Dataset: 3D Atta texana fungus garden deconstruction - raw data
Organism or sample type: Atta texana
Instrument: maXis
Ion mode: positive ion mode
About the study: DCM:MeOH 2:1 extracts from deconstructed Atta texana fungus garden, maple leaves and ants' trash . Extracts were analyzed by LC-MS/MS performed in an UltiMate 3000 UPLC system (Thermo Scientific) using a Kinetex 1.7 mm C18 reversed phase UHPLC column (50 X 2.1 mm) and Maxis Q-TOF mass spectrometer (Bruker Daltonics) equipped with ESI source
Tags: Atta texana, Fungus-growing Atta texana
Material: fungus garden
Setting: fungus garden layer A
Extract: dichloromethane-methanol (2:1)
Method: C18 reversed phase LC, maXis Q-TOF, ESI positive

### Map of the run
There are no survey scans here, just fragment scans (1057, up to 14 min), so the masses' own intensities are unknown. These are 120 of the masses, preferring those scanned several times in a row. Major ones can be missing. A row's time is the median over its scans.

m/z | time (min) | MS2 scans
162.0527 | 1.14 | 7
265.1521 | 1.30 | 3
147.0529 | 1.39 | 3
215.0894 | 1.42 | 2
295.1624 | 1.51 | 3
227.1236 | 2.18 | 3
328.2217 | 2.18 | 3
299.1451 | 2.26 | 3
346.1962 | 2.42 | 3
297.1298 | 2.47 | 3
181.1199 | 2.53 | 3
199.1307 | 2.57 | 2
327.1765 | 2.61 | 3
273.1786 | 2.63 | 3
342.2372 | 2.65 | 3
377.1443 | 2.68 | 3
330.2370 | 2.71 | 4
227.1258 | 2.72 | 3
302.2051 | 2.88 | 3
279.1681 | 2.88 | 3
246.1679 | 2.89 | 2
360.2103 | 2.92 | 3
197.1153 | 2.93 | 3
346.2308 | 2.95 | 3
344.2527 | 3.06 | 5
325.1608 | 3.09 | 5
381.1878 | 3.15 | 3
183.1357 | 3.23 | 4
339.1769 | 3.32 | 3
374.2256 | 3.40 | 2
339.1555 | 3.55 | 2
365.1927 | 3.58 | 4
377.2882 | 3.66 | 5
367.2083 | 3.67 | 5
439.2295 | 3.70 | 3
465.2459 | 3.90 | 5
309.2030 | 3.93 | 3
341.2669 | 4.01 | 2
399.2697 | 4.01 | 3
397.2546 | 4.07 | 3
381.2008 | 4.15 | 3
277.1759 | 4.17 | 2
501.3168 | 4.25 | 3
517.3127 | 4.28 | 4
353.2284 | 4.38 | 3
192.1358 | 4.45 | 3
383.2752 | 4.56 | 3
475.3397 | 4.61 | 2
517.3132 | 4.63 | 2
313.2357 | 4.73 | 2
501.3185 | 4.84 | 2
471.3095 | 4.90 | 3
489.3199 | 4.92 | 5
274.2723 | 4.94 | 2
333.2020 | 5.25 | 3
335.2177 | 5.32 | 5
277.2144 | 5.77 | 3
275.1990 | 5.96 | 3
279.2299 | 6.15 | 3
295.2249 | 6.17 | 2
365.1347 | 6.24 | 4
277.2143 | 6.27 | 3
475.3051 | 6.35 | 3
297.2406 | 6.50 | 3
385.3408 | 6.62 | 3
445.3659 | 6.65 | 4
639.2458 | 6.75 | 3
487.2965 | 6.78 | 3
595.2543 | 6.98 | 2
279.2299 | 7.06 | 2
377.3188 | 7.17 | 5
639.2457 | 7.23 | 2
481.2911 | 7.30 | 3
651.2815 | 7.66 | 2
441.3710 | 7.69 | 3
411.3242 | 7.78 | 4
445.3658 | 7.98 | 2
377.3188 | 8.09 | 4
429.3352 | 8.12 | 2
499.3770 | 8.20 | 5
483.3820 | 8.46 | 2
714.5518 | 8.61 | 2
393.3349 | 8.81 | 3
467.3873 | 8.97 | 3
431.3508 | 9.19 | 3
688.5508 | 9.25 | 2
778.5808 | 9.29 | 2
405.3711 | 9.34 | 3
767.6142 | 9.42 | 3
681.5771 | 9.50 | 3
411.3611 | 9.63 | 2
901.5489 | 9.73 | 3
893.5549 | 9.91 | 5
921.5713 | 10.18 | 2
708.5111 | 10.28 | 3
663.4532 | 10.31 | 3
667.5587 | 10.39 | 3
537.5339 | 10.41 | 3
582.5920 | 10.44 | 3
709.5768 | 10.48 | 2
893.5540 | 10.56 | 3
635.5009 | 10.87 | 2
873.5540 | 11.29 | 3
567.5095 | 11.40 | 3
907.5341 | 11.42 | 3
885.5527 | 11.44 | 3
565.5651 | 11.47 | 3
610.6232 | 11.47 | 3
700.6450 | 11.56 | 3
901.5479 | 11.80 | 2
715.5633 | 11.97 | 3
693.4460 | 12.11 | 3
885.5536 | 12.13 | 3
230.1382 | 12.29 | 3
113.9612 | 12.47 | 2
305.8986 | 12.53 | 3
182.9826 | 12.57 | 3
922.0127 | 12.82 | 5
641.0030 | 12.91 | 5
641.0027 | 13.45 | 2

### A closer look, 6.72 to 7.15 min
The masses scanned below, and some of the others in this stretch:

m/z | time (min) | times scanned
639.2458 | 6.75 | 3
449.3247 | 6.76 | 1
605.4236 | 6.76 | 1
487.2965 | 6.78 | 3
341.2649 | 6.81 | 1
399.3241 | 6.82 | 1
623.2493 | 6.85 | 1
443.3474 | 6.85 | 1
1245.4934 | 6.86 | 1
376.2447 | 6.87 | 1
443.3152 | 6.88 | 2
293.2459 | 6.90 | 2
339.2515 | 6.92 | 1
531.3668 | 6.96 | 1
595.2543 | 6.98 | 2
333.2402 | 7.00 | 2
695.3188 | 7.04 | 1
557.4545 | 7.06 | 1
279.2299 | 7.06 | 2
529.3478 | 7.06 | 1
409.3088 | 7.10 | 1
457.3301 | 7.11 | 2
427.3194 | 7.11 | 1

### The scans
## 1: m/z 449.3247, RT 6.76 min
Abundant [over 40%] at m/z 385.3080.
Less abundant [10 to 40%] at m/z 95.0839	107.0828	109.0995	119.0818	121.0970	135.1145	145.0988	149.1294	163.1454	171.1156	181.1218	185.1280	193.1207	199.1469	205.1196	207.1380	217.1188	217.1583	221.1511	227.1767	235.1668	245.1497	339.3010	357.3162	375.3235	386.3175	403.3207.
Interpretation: Ion formula probably C27H45O5+. This scan alone may not settle the call. Some main peaks are unassigned, so the spectrum may be mixed.

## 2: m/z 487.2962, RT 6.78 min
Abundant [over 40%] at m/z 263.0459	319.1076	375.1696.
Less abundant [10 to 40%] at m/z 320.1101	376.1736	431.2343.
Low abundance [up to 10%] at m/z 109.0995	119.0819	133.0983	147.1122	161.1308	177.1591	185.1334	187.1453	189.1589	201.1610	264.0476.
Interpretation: C29H44O4P+; most likely C29H43O4P as [M+H]+. No structure assigned. This scan alone may not settle the call.
Annotated peaks: 263.0459 C13H12O4P+ | 319.1076 C17H20O4P+ | 431.2343 C25H36O4P+ (C4H8 lost)
Structure candidates for C29H43O4P [M+H]+, most likely first: CC(C)(C)c1cc2c(c(C(C)(C)C)c1)OP(=O)(O)Oc1c(cc(C(C)(C)C)cc1C(C)(C)C)C2 0.16 | something else 0.84

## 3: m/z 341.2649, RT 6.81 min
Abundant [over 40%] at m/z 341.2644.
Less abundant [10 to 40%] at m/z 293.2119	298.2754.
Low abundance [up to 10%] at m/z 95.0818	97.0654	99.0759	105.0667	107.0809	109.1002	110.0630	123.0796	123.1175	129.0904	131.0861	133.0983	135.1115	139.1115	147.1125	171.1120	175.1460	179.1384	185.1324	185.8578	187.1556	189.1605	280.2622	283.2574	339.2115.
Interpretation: Small ions: 131.0861 C10H11+, 123.1175 C9H15+, 107.0809 C3H11N2O2+, 97.0654 C6H9O+. No formula scored well. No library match.

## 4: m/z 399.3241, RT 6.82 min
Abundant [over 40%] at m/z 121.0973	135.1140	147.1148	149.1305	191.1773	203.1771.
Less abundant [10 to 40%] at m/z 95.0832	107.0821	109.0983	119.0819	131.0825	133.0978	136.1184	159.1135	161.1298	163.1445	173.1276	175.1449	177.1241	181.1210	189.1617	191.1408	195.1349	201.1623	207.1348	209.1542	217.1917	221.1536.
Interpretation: Ion formula probably C27H43O2+. This scan alone may not settle the call. Some main peaks are unassigned, so the spectrum may be mixed.

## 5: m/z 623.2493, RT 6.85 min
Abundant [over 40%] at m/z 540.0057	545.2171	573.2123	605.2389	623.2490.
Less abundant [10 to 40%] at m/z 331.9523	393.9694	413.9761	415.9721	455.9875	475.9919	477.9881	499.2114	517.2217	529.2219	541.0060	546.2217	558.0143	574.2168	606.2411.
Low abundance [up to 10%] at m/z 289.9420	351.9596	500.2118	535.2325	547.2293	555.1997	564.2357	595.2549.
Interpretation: C35H35N4O7+; most likely C35H34N4O7 as [M+H]+. No structure assigned.

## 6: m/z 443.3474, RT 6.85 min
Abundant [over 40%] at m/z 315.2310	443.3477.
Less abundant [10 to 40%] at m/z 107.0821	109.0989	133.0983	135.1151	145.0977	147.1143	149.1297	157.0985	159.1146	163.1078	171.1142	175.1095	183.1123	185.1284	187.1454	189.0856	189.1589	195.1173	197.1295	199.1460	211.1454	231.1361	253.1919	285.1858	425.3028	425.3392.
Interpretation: Ion formula probably C27H48NaO3+. This scan alone may not settle the call.
Annotated peaks: 175.1095 C10H16NaO+ | 231.1361 C13H20NaO2+ | 425.3392 C27H46NaO2+ (H2O lost) | 443.3477 C27H48NaO3+ (precursor)
Structure candidates for C27H48O3 [M+Na]+, most likely first: Cholestane-3,5,6-triol, CC(C)CCCC(C)C1CCC2C3CC(O)C4(O)CC(O)CCC4(C)C3CCC12C 0.17 | 5beta-Cholestane-3beta,7alpha,25-triol, CC(CCCC(C)(C)O)C1CCC2C3C(O)CC4CC(O)CCC4(C)C3CCC12C 0.03 | something else 0.80

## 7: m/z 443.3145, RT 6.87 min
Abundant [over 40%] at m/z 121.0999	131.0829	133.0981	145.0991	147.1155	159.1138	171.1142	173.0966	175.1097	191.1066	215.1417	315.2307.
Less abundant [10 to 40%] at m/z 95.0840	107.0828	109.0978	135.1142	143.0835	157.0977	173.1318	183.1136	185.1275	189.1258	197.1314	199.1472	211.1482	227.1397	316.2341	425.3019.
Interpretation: The ion is C28H43O4+. Some main peaks are unassigned, so the spectrum may be mixed.

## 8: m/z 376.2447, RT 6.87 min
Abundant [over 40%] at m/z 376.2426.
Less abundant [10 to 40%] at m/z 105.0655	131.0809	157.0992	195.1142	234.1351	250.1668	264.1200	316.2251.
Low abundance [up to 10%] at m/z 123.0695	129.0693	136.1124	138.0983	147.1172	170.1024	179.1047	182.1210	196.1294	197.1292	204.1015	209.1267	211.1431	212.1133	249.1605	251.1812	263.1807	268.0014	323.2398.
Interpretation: Mass differences fit C2H4O2 to 316.2251. Small ions: 147.1172 C11H15+, 136.1124 C9H14N+, 131.0809 C5H11N2O2+, 129.0693 C10H9+, 105.0655 C3H9N2O2+. No formula scored well. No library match.

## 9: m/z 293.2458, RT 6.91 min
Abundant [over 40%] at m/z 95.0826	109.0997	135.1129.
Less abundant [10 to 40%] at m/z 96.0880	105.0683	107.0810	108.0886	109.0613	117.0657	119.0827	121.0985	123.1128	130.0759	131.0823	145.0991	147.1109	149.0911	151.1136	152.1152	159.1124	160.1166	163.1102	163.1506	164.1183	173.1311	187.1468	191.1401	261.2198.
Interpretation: Ion formula probably C19H33O2+. This scan alone may not settle the call.

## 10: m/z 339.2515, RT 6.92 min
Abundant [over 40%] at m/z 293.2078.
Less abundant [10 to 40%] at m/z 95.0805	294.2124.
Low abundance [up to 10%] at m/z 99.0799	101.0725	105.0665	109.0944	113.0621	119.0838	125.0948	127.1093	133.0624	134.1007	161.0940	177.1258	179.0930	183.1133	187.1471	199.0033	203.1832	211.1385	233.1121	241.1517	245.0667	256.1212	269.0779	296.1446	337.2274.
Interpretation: Ion formula probably C20H35O4+. Some main peaks are unassigned, so the spectrum may be mixed.

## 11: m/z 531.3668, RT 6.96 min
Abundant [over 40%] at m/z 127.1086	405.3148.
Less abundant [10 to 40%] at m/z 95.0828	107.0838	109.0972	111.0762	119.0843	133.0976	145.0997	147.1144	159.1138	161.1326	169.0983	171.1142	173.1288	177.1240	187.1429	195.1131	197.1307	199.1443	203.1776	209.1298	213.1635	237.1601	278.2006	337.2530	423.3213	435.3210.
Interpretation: Ion formula probably C32H51O6+. This scan alone may not settle the call. Some main peaks are unassigned, so the spectrum may be mixed.

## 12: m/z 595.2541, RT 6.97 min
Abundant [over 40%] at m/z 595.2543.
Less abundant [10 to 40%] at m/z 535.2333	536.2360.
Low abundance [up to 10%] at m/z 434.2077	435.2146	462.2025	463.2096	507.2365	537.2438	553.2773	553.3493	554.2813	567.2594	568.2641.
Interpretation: C34H35N4O6+; most likely C34H34N4O6 as [M+H]+. No structure assigned. Likely class: Tetrapyrroles and derivatives.
Annotated peaks: 434.2077 C25H28N3O4+ | 462.2025 C26H28N3O5+ | 535.2333 C32H31N4O4+ (C2H4O2 lost) | 567.2594 C33H35N4O5+ (CO lost) | 595.2543 C34H35N4O6+ (precursor)

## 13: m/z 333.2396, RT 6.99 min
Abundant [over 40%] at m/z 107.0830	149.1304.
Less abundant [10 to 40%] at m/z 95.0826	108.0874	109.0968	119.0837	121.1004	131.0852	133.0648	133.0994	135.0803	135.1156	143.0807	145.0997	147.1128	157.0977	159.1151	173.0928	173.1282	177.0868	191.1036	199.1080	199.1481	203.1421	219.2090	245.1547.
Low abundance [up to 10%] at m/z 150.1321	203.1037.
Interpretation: Small ions: 147.1128 C6H15N2O2+, 143.0807 C6H11N2O2+, 131.0852 C10H11+. No formula scored well. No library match.

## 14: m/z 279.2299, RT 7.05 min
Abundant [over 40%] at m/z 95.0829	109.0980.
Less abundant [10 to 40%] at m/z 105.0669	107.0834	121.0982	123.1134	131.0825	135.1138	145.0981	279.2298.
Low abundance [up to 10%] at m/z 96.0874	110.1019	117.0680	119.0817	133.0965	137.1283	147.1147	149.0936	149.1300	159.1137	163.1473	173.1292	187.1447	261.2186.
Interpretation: The ion is C18H31O2+. This scan alone may not settle the call. Some main peaks are unassigned, so the spectrum may be mixed.

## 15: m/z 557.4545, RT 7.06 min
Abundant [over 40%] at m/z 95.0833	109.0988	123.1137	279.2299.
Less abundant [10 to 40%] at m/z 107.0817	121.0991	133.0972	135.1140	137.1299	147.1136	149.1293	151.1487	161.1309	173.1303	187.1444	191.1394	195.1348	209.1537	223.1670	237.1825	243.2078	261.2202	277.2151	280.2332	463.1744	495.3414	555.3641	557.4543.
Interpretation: Ion formula probably C36H61O4+. Another ion of the same compound would help confirm this. Some main peaks are unassigned, so the spectrum may be mixed.

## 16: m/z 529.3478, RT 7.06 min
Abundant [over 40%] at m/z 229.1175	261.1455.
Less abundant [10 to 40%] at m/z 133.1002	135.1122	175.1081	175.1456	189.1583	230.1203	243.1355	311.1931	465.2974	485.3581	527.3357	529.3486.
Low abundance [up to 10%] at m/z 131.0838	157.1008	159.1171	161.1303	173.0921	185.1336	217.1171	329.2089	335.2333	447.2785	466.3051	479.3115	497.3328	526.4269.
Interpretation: Mass differences fit CO2 to 485.3581. Small ions: 173.0921 C7H13N2O3+, 159.1171 C12H15+, 157.1008 C12H13+, 135.1122 C5H15N2O2+. No formula scored well. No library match.

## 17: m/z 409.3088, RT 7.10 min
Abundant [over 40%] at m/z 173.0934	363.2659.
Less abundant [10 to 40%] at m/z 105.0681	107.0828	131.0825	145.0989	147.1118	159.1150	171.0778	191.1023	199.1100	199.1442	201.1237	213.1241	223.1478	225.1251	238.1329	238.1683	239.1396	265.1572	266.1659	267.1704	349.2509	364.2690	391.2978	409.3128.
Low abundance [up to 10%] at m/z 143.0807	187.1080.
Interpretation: The ion is C28H41O2+. This scan alone may not settle the call. Some main peaks are unassigned, so the spectrum may be mixed.

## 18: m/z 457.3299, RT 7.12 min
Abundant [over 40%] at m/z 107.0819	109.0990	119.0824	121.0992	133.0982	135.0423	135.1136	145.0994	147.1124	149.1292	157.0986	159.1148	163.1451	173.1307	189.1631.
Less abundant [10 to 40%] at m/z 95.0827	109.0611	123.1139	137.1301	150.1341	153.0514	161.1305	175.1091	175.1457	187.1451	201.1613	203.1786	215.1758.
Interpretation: The ion is C29H45O4+. This scan alone may not settle the call. Some main peaks are unassigned, so the spectrum may be mixed.

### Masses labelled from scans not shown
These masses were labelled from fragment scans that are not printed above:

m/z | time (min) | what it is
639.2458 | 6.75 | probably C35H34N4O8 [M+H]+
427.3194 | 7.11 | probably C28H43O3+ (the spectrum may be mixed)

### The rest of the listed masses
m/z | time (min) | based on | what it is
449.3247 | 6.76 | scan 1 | tentatively C27H45O5+ (the spectrum may be mixed)
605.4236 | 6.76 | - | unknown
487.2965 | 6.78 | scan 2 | probably C29H43O4P [M+H]+
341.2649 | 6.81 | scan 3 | unknown
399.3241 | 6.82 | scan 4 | tentatively C27H43O2+ (the spectrum may be mixed)
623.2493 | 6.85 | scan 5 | probably C35H34N4O7 [M+H]+
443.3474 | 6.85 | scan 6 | tentatively C27H48NaO3+
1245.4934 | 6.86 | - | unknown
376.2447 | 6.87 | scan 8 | unknown
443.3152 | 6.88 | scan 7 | probably C28H43O4+ (the spectrum may be mixed)
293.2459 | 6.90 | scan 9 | tentatively C19H33O2+
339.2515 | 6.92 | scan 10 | tentatively C20H35O4+ (the spectrum may be mixed)
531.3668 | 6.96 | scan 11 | tentatively C32H51O6+ (the spectrum may be mixed)
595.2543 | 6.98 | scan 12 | probably C34H34N4O6 [M+H]+
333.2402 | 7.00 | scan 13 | unknown
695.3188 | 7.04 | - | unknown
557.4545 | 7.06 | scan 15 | tentatively C36H61O4+ (the spectrum may be mixed)
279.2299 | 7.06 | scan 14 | probably C18H31O2+ (the spectrum may be mixed)
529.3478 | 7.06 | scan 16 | unknown
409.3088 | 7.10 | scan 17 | probably C28H41O2+ (the spectrum may be mixed)
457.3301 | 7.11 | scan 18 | probably C29H45O4+ (the spectrum may be mixed)